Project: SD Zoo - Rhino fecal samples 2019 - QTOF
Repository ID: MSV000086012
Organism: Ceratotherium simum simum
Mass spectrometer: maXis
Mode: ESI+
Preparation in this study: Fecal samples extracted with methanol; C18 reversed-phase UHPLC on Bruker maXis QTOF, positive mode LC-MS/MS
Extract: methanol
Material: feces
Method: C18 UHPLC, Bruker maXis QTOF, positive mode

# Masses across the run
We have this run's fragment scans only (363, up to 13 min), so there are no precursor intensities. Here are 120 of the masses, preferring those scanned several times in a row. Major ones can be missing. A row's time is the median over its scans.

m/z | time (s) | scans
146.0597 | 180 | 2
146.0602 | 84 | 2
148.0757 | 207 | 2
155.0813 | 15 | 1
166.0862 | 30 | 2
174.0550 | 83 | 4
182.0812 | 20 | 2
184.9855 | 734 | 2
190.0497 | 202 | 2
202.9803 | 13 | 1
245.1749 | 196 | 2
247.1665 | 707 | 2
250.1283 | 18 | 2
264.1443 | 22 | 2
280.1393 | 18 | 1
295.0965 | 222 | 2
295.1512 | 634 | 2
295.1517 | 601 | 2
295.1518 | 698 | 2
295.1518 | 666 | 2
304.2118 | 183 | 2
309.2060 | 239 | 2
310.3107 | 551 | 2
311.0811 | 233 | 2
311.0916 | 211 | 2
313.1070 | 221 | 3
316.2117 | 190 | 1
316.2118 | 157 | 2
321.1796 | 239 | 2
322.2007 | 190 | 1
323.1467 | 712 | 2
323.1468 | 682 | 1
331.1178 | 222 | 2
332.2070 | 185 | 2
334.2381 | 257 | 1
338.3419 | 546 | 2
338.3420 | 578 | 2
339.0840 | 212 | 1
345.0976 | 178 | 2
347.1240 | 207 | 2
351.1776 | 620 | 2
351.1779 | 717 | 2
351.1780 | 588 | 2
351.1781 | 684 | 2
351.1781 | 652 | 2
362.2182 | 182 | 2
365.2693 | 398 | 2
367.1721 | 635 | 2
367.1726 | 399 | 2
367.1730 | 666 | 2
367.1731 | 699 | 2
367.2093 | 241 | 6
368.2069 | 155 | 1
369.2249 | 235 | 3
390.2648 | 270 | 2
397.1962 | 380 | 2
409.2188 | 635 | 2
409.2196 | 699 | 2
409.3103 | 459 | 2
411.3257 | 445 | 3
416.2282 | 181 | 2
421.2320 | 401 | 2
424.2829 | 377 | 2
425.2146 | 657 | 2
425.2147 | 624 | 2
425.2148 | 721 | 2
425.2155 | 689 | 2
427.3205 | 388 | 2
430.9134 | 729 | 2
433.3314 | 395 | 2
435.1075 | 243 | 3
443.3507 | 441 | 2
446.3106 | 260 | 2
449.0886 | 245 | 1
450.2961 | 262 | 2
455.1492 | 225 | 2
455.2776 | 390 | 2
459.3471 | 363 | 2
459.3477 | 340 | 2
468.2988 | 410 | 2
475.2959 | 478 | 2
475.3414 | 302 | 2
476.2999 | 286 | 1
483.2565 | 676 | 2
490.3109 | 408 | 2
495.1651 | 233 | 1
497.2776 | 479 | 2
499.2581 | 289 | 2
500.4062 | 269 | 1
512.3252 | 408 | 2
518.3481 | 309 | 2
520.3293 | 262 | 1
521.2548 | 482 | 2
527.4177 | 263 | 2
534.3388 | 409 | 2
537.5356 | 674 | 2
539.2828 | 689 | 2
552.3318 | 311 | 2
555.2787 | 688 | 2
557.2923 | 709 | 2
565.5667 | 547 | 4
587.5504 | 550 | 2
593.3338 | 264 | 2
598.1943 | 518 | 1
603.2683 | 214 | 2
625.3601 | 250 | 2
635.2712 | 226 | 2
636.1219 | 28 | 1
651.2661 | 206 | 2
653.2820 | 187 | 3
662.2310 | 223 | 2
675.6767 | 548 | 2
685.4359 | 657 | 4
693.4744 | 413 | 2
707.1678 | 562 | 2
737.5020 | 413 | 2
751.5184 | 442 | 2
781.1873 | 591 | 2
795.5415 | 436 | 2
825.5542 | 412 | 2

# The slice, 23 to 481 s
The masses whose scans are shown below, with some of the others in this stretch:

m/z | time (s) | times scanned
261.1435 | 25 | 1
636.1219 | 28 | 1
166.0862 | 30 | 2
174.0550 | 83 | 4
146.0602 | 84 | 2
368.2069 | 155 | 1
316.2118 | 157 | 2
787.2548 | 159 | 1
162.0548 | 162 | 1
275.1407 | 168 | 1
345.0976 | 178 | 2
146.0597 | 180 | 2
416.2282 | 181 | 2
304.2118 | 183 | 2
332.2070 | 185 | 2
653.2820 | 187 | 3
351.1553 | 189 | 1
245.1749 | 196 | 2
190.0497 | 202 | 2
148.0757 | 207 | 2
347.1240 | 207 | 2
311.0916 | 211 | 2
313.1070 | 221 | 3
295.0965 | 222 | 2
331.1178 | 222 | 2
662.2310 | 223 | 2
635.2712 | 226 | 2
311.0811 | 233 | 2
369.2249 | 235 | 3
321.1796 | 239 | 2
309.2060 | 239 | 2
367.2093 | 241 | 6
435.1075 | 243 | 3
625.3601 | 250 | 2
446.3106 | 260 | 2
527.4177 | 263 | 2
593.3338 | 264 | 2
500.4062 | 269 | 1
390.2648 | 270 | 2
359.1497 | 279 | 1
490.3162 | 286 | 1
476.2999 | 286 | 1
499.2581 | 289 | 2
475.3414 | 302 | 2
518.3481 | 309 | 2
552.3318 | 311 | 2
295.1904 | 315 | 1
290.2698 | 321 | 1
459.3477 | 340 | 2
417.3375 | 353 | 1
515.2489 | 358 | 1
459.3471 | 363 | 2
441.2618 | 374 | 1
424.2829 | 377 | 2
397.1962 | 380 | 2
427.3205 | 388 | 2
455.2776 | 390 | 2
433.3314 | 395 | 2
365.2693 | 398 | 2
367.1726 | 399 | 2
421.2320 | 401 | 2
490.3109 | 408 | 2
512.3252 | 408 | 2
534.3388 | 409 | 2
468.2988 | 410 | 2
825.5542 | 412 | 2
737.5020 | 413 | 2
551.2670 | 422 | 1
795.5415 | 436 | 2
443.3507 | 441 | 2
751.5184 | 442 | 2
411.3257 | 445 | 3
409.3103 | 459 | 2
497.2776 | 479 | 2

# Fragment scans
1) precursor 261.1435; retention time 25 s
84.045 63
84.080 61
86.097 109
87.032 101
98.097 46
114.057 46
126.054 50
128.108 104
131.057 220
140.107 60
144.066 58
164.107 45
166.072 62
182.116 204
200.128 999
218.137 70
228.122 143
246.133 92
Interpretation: Peaks explained: 200.128 C10H18NO3+, 140.107 C8H14NO+, 128.108 C7H14NO+, 86.097 C5H12N+, 84.080 C5H10N+, 84.045 C4H6NO+. Tentative composition C11H21N2O5+.

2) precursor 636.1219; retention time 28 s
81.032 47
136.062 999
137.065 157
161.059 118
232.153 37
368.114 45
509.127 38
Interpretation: Ion C20H28N7O13P2+, likely [M+H]+ of C20H27N7O13P2; structure open. Likely class: Pyrimidine nucleotides.
Ranked candidates for C20H27N7O13P2 [M+H]+:
- Cc1cn(C2CC(O)C(COP(=O)(O)OC3CC(n4cnc5c(N)ncnc54)OC3COP(=O)(O)O)O2)c(=O)[nH]c1=O 0.12
- Cc1cn(C2CC(OP(=O)(O)OCC3OC(n4cnc5c(N)ncnc54)CC3O)C(COP(=O)(O)O)O2)c(=O)[nH]c1=O 0.03
- none of these 0.85

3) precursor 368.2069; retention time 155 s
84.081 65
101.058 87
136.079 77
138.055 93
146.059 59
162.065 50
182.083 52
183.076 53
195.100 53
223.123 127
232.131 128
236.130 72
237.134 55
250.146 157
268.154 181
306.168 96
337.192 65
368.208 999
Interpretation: Fragments with one fitting formula: 138.055 C7H8NO2+, 84.081 C5H10N+. Commonly read as 84.081 (lysine or pipecolate immonium), though other structures fit. No confident formula. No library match.

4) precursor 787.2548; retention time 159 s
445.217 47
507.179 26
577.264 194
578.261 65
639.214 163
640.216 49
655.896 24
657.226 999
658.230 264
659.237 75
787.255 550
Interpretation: Tentative composition C31H44N6O16P+.

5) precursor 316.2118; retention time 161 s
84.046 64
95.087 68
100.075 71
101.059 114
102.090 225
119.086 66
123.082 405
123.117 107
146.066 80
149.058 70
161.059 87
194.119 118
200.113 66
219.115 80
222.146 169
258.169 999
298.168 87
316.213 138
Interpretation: Tentative composition C16H30NO5+.
Ranked candidates:
- Artemether, COC1OC2OC3(C)CCC4C(C)CCC(C1C)C24OO3 as [M+NH4]+ 0.26
- CC1(C)OCC(C(O)C(C2COC(C)(C)O2)N2CCCC2)O1 as [M+H]+ 0.04
- none of these 0.70

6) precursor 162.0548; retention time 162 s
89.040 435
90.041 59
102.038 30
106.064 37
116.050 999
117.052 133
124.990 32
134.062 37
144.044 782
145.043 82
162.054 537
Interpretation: Neutral losses: H2O to 144.044, CH2O2 to 116.050. Ion C9H8NO2+, likely [M+H]+ of C9H7NO2; structure open. This scan alone may not settle the call.
Ranked candidates for C9H7NO2 [M+H]+:
- 2,4-Quinolinediol, Oc1cc(O)c2ccccc2n1 0.19
- 2,8-Quinolinediol, O=c1ccc2cccc(O)c2[nH]1 0.05
- quinoline-2,6-diol, Oc1ccc2nc(O)ccc2c1 0.04
- 7-hydroxy-1H-quinolin-2-one, O=c1ccc2ccc(O)cc2[nH]1 0.03
- none of these 0.69

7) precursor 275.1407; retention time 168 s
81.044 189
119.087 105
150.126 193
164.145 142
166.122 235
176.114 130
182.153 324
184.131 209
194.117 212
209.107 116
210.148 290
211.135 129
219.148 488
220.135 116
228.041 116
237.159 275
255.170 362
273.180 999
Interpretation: Fragments with one fitting formula: 166.122 C10H16NO+, 81.044 C4H5N2+. No confident formula. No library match.

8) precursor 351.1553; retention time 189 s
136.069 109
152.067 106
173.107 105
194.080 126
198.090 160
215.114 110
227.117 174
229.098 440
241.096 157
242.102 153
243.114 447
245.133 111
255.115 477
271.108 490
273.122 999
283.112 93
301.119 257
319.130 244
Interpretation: Fragments: 271.108 C15H15N2O3+, 243.114 C14H15N2O2+. Ion C17H23N2O6+, likely [M+H]+ of C17H22N2O6; structure open.

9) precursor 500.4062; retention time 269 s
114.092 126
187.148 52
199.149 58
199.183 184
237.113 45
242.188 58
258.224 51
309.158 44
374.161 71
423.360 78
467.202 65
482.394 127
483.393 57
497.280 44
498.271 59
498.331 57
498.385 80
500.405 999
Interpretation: Neutral losses: H2O to 482.394. Fragments with one fitting formula: 114.092 C6H12NO+. No confident formula. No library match.

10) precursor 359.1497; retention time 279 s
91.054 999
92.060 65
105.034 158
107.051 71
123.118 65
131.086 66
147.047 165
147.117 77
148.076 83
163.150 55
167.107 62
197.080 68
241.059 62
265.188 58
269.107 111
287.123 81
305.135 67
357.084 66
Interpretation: Tentative composition C20H23O6+. This scan alone may not settle the call.
Ranked candidates for C20H22O6 [M+H]+:
- OCC(O)C1OC(c2ccccc2)OC2COC(c3ccccc3)OC21 0.25
- OCC1OC(c2ccccc2)OC2C(CO)OC(c3ccccc3)OC12 0.10
- none of these 0.65

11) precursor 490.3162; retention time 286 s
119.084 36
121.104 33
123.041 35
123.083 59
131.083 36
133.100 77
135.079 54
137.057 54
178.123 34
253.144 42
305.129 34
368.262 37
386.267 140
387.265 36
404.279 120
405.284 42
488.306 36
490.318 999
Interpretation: Fragments: 404.279 C24H38NO4+, 253.144 C14H21O4+, 178.123 C11H16NO+. Tentative composition C28H44NO6+.

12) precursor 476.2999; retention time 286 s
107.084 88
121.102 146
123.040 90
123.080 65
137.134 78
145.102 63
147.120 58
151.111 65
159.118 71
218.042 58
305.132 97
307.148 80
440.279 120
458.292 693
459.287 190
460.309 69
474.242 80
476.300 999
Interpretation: Neutral losses: 2 H2O to 440.279. Fragment formulas: 458.292 C27H40NO5+, 440.279 C27H38NO4+, 159.118 C12H15+, 121.102 C9H13+. Tentative composition C27H42NO6+.

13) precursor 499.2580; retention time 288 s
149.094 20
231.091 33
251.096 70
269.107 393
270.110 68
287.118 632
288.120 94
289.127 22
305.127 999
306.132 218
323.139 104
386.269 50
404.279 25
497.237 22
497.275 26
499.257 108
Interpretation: Formula candidates: C23H39N4O6S+, score 0.08. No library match.

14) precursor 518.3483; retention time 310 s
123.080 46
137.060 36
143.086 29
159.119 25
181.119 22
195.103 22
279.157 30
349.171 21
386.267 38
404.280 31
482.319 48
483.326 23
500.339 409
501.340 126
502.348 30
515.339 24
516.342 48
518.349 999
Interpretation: Peaks explained: 404.280 C24H38NO4+, 137.060 C8H9O2+, 123.080 C8H11O+. Tentative composition C30H48NO6+.

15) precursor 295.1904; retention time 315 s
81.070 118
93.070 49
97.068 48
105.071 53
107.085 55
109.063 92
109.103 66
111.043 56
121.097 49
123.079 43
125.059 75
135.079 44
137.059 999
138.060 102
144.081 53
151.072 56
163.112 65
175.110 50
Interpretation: Ion C17H27O4+, likely [M+H]+ of C17H26O4; structure open. This scan alone may not settle the call.

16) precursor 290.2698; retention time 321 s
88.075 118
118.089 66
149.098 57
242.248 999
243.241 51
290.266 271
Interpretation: Fragments with one fitting formula: 88.075 C4H10NO+. Formula candidates: C16H36NO3+, score 0.29. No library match.

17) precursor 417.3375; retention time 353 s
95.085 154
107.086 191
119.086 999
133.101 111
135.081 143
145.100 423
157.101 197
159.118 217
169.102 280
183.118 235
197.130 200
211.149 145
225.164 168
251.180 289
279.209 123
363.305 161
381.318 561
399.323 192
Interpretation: Neutral losses: 3 H2O to 363.305. Ion formula C27H45O3+; adduct and structure open. This scan alone may not settle the call.
Ranked candidates:
- Calcitriol, C=C1C(=CC=C2CCCC3(C)C2CCC3C(C)CCCC(C)(C)O)CC(O)CC1O as [M+H]+ 0.24
- cholest-5-ene-1beta,3beta,16beta,22-tetrol, CC(C)CCC(O)C(C)C1C(O)CC2C3CC=C4CC(O)CC(O)C4(C)C3CCC21C as [M+H-H2O]+ 0.05
- CC(C)CCC(O)C(C)C1C(O)CC2C3CC=C4CC(O)CCC4(C)C3CC(O)C21C as [M+H-H2O]+ 0.05
- none of these 0.66

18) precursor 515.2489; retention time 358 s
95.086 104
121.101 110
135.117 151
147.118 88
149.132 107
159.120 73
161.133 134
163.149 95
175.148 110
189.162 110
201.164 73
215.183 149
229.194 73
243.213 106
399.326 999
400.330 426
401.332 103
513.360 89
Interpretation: Fragments with one fitting formula: 149.132 C11H17+, 135.117 C10H15+, 121.101 C9H13+, 95.086 C7H11+. No confident formula. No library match.

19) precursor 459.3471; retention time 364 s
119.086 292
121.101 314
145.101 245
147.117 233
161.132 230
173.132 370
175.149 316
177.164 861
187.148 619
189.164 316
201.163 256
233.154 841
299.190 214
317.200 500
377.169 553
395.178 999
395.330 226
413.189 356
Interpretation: Neutral losses: CH2O2 + H2O to 395.330. Assigned ions: 233.154 C15H21O2+, 177.164 C13H21+. Ion C29H47O4+, likely [M+H]+ of C29H46O4; structure open.

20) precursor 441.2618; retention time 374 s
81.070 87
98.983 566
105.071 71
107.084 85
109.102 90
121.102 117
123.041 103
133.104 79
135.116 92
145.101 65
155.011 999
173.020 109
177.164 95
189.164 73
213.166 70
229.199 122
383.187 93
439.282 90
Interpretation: Fragments: 173.020 C3H10O6P+, 155.011 C3H8O5P+, 121.102 C9H13+, 98.983 H4O4P+. Tentative composition C20H42O8P+.
Ranked candidates for C20H41O8P [M+H]+:
- CCCCCCCCCCCCCC(=O)OCC(O)COP(=O)(O)OCC(C)O 0.39
- CCCCCCCCCCCCCCCC(=O)OC(COCO)COP(=O)(O)O 0.07
- none of these 0.54

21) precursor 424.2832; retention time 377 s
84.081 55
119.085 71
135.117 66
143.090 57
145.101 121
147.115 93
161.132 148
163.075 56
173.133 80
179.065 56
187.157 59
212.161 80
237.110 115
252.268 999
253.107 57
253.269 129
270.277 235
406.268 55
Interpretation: Tentatively the lipid LPE O-15:1 (C20H42NO6P, [M+H]+). This scan alone may not settle the call.

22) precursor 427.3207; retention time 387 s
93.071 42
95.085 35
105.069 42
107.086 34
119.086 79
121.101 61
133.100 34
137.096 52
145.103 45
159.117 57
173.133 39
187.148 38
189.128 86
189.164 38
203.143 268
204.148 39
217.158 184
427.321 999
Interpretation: Assigned product ions: 217.158 C15H21O+, 203.143 C14H19O+, 189.128 C13H17O+, 159.117 C12H15+, 121.101 C9H13+, 119.086 C9H11+. Ion C28H43O3+, likely [M+H]+ of C28H42O3; structure open.

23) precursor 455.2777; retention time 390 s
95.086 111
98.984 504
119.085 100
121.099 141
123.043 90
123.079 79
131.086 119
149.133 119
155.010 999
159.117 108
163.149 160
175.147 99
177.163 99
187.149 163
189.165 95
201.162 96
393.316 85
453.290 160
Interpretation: Tentative composition C21H44O8P+. Likely class: Glycerophospholipids. This scan alone may not settle the call.

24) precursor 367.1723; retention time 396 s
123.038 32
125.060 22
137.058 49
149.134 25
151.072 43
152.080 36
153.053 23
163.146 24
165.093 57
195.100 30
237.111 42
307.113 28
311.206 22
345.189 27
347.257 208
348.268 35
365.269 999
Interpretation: Tentative composition C17H28NaO7+. The call may need more than this one scan. Much of the strong signal is not assigned to this ion.

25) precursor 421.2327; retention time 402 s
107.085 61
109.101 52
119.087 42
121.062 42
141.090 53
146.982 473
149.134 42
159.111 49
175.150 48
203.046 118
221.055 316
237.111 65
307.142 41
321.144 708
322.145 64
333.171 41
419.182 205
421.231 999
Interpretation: [M+Na]+ of C18H39O7P; best candidate, uncertain: Tri(butoxyethyl)phosphate, CCCCOCCOP(=O)(OCCOCCCC)OCCOCCCC. Likely class: Organic phosphoric acids and derivatives. This scan alone may not settle the call.
Ranked candidates for C18H39O7P [M+Na]+:
- Tri(butoxyethyl)phosphate, CCCCOCCOP(=O)(OCCOCCCC)OCCOCCCC 0.68
- none of these 0.32

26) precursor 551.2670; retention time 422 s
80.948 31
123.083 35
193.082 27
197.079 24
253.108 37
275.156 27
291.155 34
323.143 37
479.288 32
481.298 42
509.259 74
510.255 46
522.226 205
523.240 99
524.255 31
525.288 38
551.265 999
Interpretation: Neutral losses: HCN to 524.255. Tentative composition C33H35N4O4+. This scan alone may not settle the call.

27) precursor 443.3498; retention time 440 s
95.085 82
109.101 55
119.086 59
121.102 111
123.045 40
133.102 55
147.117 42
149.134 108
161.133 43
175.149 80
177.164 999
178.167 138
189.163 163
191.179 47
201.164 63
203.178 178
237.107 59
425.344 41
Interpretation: Assigned product ions: 189.163 C14H21+, 177.164 C13H21+, 121.102 C9H13+, 95.085 C7H11+. Ion C29H47O3+, likely [M+H]+ of C29H46O3; structure open. Likely class: Prenol lipids.

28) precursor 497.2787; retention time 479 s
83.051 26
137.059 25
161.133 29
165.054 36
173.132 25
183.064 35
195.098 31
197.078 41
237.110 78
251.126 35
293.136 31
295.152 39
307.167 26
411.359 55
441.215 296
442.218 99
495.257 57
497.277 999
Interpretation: Neutral losses: C4H8 to 441.215. [M+H]+ of C24H40N4O5S; best candidate, uncertain: Cc1c(C)c(S(=O)(=O)NC(N)=NCCCC(N)C(=O)OC(C)(C)C)c(C)c2c1OC(C)(C)CC2. This scan alone may not settle the call.
Ranked candidates for C24H40N4O5S [M+H]+:
- Cc1c(C)c(S(=O)(=O)NC(N)=NCCCC(N)C(=O)OC(C)(C)C)c(C)c2c1OC(C)(C)CC2 0.53
- none of these 0.47

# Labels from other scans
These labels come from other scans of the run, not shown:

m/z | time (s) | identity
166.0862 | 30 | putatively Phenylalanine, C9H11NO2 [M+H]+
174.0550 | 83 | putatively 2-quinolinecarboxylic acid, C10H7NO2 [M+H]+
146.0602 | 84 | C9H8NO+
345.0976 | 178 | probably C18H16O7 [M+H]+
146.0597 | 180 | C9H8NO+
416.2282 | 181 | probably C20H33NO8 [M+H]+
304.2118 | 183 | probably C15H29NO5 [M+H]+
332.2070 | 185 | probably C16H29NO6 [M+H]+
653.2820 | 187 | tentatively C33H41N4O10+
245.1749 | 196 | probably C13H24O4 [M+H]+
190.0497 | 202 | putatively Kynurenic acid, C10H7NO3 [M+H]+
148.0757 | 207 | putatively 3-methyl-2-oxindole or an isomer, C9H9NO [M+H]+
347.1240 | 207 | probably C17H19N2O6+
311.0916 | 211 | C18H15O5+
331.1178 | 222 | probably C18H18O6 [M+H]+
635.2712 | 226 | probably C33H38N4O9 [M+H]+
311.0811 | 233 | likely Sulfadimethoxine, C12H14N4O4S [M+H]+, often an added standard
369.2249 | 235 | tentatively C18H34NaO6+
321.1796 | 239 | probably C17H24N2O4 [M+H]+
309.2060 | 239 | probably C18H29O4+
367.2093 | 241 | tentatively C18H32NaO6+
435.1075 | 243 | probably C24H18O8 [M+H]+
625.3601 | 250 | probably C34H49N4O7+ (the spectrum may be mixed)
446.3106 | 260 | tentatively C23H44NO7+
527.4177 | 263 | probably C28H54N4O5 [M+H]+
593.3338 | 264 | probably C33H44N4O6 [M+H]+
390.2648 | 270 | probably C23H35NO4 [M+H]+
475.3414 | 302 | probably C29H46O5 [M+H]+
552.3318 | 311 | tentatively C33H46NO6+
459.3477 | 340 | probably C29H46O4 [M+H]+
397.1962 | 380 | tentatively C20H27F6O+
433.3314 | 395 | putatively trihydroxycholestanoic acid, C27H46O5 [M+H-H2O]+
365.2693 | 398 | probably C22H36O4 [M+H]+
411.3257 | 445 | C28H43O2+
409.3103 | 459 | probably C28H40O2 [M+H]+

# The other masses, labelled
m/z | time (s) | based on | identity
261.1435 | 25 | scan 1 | tentatively C11H21N2O5+
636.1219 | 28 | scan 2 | probably C20H27N7O13P2 [M+H]+
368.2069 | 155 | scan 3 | no label
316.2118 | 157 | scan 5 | tentatively C16H30NO5+
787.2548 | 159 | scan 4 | tentatively C31H44N6O16P+
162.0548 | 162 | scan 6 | probably C9H7NO2 [M+H]+
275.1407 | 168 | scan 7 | no label
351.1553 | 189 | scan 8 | probably C17H22N2O6 [M+H]+
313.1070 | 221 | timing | probably [M+H-H2O]+ of the molecule that gives 331.1178 (C18H18O6)
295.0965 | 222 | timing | probably [M+H-2H2O]+ of the molecule that gives 331.1178 (C18H18O6)
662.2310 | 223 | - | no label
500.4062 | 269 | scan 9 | no label
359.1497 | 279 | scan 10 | tentatively C20H23O6+
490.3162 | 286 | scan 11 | tentatively C28H44NO6+
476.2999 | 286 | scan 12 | tentatively C27H42NO6+
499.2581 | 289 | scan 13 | no label
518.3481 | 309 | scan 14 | tentatively C30H48NO6+
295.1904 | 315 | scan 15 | probably C17H26O4 [M+H]+
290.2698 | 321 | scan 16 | no label
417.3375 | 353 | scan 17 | probably C27H45O3+
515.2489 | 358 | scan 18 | no label
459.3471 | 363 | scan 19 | probably C29H46O4 [M+H]+
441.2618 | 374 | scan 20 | tentatively C20H42O8P+
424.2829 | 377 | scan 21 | tentatively LPE O-15:1, C20H42NO6P [M+H]+
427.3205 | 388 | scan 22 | probably C28H42O3 [M+H]+
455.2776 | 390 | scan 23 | tentatively C21H44O8P+
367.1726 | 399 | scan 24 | tentatively C17H28NaO7+ (the spectrum may be mixed)
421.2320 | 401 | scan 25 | tentatively Tri(butoxyethyl)phosphate, C18H39O7P [M+Na]+, usually a lab contaminant
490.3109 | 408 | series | likely a PEG-type polymer or detergent, in a series 44.026 Da apart in neutral mass
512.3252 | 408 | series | likely a PEG-type polymer or detergent, in a series 44.026 Da apart in neutral mass
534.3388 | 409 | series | likely a PEG-type polymer or detergent, in a series 44.026 Da apart in neutral mass
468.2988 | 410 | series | likely a PEG-type polymer or detergent, in a series 44.026 Da apart in neutral mass
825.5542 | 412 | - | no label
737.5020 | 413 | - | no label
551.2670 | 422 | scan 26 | tentatively C33H35N4O4+
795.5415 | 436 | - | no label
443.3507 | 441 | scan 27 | probably C29H46O3 [M+H]+
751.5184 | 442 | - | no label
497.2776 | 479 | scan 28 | tentatively Cc1c(C)c(S(=O)(=O)NC(N)=NCCCC(N)C(=O)OC(C)(C)C)c(C)c2c1OC(C)(C)CC2, C24H40N4O5S [M+H]+

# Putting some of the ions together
- At 222 s, 3 masses probably come from one molecule, C18H18O6: 331.1178 [M+H]+, 313.1070 [M+H-H2O]+ and 295.0965 [M+H-2H2O]+.